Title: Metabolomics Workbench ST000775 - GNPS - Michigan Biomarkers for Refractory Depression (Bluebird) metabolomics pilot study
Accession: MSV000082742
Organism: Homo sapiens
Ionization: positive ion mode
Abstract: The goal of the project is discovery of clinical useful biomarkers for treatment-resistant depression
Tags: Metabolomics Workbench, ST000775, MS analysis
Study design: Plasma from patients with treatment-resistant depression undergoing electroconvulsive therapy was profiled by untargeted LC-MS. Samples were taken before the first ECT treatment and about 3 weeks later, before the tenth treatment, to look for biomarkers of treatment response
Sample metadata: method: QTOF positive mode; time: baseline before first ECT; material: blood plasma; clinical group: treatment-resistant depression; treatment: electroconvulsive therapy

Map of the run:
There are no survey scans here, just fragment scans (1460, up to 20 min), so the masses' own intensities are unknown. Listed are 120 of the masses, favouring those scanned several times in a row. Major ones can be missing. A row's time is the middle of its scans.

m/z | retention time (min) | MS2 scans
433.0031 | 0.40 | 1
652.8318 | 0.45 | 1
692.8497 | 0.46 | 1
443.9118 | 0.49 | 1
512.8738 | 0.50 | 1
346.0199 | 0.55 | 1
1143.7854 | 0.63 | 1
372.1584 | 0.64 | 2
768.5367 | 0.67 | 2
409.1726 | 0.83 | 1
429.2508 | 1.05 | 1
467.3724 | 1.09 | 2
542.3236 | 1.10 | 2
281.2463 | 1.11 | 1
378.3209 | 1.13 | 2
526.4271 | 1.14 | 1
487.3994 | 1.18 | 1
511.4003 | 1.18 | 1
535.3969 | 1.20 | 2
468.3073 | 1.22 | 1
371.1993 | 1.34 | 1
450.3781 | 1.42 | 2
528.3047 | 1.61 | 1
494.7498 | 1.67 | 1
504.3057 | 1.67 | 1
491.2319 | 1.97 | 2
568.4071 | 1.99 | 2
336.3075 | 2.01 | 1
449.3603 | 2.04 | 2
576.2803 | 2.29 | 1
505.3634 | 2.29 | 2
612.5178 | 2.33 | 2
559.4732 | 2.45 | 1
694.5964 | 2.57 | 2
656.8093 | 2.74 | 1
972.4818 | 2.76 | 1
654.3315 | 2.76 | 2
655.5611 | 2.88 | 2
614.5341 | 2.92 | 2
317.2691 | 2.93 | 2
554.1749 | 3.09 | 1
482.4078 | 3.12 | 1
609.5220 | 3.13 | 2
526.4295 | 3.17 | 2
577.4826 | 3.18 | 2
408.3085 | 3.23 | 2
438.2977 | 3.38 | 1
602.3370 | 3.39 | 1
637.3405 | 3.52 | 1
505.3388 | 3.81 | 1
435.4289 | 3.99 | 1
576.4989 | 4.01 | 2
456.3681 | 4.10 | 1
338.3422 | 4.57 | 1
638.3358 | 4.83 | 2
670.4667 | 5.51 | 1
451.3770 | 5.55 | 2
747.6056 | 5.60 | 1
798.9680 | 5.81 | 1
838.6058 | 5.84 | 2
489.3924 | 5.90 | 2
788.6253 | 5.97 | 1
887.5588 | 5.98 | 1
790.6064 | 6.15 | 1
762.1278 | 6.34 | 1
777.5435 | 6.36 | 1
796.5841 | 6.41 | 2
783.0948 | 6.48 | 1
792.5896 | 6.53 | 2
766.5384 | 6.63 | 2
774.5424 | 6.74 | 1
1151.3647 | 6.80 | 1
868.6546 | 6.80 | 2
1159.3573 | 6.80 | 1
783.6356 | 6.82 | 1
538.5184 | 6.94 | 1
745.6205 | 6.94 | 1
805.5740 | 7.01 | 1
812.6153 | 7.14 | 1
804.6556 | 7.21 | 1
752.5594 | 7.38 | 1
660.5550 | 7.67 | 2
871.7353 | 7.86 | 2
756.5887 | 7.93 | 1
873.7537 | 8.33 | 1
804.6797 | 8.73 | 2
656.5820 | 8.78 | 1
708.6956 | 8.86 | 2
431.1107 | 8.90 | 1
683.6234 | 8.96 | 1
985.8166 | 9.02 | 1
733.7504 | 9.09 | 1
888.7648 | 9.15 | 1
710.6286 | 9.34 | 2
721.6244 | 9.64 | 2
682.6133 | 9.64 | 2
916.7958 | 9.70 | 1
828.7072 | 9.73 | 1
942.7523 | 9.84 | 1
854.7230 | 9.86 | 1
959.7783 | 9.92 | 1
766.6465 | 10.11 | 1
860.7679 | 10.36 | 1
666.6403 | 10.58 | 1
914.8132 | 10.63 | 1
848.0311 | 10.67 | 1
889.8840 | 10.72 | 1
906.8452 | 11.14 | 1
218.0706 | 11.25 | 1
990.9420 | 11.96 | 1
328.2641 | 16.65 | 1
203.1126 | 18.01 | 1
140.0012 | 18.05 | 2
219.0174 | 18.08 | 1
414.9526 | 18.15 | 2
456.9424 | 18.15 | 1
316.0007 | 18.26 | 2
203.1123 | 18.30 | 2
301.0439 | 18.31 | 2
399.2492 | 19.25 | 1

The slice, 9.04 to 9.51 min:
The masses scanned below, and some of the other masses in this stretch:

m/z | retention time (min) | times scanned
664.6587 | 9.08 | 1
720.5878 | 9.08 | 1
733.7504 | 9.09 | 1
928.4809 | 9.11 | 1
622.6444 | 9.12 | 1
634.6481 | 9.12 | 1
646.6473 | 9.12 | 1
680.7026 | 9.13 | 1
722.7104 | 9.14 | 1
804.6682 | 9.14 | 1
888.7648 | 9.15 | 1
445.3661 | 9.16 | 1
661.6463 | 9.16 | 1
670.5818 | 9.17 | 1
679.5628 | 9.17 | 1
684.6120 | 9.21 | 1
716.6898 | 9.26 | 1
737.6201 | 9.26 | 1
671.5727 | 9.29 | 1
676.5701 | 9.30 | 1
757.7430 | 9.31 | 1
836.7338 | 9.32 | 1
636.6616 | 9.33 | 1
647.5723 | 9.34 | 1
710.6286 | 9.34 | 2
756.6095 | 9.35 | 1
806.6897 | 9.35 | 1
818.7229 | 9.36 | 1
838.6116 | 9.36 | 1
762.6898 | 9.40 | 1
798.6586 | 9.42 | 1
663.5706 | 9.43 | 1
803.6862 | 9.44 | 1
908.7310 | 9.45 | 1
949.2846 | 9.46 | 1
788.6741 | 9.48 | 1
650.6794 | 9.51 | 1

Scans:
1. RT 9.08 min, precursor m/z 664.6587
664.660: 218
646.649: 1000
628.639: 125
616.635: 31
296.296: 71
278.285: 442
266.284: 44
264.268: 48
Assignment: Ion C43H86NO3+, likely [M+H]+ of C43H85NO3; structure open. Likely class: Sphingolipids.
Assigned peaks:
  664.660: C43H86NO3+ (precursor)
  646.649: C43H84NO2+ (loss of H2O)
  628.639: C43H82NO+ (loss of 2 H2O)
  296.296: C19H38NO+
  278.285: C19H36N+
  266.284: C18H36N+
  264.268: C18H34N+

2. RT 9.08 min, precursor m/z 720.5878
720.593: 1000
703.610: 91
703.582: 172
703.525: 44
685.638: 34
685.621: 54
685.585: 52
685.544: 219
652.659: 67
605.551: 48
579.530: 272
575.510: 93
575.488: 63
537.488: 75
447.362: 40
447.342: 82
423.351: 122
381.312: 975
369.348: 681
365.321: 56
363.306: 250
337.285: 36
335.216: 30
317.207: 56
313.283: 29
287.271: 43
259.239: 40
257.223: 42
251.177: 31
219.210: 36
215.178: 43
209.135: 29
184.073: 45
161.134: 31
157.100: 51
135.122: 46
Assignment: Tentative composition C47H78NO4+. This scan alone may not settle the call.

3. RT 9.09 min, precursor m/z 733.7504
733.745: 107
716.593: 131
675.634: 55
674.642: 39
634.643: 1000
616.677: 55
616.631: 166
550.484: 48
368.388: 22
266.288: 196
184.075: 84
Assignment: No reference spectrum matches. Tentative formulas, best first: C48H97N2O2+ 0.20.

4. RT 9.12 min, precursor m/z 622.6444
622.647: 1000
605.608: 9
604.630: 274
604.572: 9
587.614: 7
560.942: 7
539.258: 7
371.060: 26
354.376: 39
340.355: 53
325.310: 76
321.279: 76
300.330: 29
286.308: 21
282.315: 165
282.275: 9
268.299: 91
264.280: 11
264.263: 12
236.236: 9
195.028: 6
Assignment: Ion C41H84NO2+, likely [M+H]+ of C41H83NO2; structure open.

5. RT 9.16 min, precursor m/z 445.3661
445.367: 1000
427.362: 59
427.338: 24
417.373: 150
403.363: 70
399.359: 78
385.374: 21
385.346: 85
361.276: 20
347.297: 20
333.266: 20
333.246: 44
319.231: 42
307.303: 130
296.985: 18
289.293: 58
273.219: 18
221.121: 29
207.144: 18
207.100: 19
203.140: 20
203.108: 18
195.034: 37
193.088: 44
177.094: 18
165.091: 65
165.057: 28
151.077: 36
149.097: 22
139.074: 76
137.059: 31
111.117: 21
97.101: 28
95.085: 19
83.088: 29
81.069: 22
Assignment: Composition C29H49O3+; not identified further. This scan alone may not settle the call.

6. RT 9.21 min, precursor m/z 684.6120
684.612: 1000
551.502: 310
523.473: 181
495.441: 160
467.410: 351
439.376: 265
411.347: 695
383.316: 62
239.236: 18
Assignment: Level 3: TG 38:0 | C41H78O6 | [M+NH4]+.
Assigned peaks:
  684.612: C41H82NO6+ (precursor)
  551.502: C35H67O4+
  523.473: C33H63O4+
  495.441: C31H59O4+
  467.410: C29H55O4+
  439.376: C27H51O4+
  411.347: C25H47O4+
  383.316: C23H43O4+

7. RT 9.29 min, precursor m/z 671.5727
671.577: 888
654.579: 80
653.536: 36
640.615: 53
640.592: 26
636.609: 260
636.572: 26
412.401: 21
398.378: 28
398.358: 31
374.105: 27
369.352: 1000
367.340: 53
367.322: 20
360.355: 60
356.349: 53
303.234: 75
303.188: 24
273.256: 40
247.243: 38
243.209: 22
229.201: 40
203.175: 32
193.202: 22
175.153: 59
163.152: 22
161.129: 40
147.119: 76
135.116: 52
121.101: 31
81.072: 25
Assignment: A weak lead: CE 20:5, C47H74O2, [M+H]+.
Assigned peaks:
  671.577: C47H75O2+ (precursor)
  369.352: C27H45+
  303.234: C20H31O2+
  135.116: C10H15+

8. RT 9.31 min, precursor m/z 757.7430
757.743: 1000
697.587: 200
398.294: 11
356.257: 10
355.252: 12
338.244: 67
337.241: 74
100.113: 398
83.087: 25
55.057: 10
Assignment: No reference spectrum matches. No confident formula. Fragments with one fitting formula: 100.113 C6H14N+, 83.087 C6H11+.

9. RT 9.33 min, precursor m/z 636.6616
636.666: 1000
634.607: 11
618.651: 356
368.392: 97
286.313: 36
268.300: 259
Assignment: Composition C42H86NO2+; not identified further.
Assigned peaks:
  636.666: C42H86NO2+ (precursor)
  368.392: C24H50NO+
  286.313: C18H40NO+
  268.300: C18H38N+

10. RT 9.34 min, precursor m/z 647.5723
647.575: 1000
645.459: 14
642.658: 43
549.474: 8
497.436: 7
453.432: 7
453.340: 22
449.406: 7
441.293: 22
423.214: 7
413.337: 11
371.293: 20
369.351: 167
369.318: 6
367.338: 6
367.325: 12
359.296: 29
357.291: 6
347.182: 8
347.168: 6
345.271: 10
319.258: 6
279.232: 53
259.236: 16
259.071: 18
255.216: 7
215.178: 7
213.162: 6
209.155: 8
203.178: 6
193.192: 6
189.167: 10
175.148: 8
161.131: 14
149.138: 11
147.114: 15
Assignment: A weak lead: CE 18:3, C45H74O2, [M+H]+.
Assigned peaks:
  647.575: C45H75O2+ (precursor)
  497.436: C34H57O2+
  371.293: C25H39O2+
  369.351: C27H45+
  359.296: C24H39O2+
  279.232: C18H31O2+
  209.155: C13H21O2+
  175.148: C13H19+

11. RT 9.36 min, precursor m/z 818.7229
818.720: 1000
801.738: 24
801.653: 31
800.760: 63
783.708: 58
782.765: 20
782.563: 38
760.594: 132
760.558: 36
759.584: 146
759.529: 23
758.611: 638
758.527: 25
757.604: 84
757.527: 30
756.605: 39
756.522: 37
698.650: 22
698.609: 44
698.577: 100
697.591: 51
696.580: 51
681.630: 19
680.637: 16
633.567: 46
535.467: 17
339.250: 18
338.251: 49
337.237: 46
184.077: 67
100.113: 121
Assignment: Tentative composition C51H96NO6+.

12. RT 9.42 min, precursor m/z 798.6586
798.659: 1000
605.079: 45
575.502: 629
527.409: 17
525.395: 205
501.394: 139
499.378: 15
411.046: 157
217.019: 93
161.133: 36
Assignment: Tentative composition C50H88NO6+.
Assigned peaks:
  798.659: C50H88NO6+ (precursor)
  575.502: C37H67O4+
  525.395: C34H53O4+
  501.394: C32H53O4+
  161.133: C12H17+

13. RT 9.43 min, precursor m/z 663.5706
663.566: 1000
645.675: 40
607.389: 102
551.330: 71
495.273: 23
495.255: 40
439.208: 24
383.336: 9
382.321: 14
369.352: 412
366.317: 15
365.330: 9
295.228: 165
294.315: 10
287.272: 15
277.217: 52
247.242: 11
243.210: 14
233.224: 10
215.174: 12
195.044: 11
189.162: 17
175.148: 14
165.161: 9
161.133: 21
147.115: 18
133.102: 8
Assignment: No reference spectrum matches. Tentative formulas, best first: C40H75N2O5+ 0.13. Fragments with one fitting formula: 161.133 C12H17+.

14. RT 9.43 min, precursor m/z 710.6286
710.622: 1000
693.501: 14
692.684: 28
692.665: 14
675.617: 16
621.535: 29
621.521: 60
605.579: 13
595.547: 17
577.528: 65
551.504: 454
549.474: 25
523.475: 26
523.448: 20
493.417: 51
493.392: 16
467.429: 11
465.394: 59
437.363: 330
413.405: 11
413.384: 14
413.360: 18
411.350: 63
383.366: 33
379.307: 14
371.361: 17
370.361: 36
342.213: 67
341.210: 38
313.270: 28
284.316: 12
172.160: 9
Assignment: Lipid: TG 40:1 (C43H80O6, [M+NH4]+).
Assigned peaks:
  551.504: C35H67O4+
  523.475: C33H63O4+
  493.417: C30H55NO4+•
  465.394: C29H53O4+
  437.363: C27H49O4+
  411.350: C25H47O4+
  383.366: C28H47+

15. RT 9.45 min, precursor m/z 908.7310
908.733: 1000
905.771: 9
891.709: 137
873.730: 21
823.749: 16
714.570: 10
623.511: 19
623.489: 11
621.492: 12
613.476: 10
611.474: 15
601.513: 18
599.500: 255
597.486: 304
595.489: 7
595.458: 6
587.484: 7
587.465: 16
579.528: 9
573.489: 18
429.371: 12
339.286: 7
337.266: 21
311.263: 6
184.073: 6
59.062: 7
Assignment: Ion C57H98NO7+, likely [M+NH4]+ of C57H94O7; structure open. Likely class: Glycerolipids.
Assigned peaks:
  908.733: C57H98NO7+ (precursor)
  891.709: C57H95O7+ (loss of NH3)
  621.492: C41H65O4+
  597.486: C39H65O4+
  587.465: C37H63O5+
  573.489: C37H65O4+

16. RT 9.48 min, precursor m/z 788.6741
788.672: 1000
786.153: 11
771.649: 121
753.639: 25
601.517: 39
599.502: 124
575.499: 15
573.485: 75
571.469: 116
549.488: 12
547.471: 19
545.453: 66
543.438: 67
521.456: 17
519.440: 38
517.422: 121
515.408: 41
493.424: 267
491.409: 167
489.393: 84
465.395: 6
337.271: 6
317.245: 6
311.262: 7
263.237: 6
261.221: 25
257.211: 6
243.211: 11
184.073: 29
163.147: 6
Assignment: triacylglycerol; TG 46:4; C49H86O6; [M+NH4]+.
Assigned peaks:
  788.672: C49H90NO6+ (precursor)
  771.649: C49H87O6+ (loss of NH3)
  753.639: C49H85O5+ (loss of H2O + NH3)
  601.517: C39H69O4+
  599.502: C39H67O4+
  573.485: C37H65O4+
  571.469: C37H63O4+
  549.488: C35H65O4+
  547.471: C35H63O4+
  521.456: C33H61O4+
  519.440: C33H59O4+
  515.408: C33H55O4+
  493.424: C31H57O4+
  491.409: C31H55O4+
  489.393: C31H53O4+
  261.221: C18H29O+
  243.211: C18H27+

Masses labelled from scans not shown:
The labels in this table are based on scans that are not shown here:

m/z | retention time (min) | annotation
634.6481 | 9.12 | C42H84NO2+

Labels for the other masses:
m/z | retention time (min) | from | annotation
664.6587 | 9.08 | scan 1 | probably C43H85NO3 [M+H]+
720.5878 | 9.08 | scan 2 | tentatively C47H78NO4+
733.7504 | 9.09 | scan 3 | unknown
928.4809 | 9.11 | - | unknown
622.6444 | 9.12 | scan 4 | probably C41H83NO2 [M+H]+
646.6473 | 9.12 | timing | probably [M+H-H2O]+ of the molecule that gives 664.6587 (C43H85NO3)
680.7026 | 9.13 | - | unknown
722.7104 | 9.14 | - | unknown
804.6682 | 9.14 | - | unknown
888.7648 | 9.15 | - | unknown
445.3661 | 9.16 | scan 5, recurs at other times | probably C29H49O3+ (perhaps background, or a peak's tail)
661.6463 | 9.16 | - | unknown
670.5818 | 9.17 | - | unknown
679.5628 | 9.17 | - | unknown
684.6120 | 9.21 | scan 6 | TG 38:0, C41H78O6 [M+NH4]+
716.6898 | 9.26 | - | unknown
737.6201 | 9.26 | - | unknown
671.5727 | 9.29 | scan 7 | tentatively CE 20:5, C47H74O2 [M+H]+
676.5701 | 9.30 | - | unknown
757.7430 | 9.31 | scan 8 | unknown
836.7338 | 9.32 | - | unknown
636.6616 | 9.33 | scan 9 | C42H86NO2+
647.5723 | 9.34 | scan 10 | tentatively CE 18:3, C45H74O2 [M+H]+
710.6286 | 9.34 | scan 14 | TG 40:1, C43H80O6 [M+NH4]+
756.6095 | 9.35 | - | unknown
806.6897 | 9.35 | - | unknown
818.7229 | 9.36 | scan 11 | tentatively C51H96NO6+
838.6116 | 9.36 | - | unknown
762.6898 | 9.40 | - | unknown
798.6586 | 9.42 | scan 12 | tentatively C50H88NO6+
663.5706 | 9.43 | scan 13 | unknown
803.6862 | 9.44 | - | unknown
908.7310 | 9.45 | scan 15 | probably C57H94O7 [M+NH4]+
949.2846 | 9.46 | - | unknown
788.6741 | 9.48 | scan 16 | TG 46:4, C49H86O6 [M+NH4]+
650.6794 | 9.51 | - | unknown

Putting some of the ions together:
- At 9.08 min, 2 masses probably come from one molecule, C43H85NO3: 664.6587 [M+H]+ and 646.6473 [M+H-H2O]+.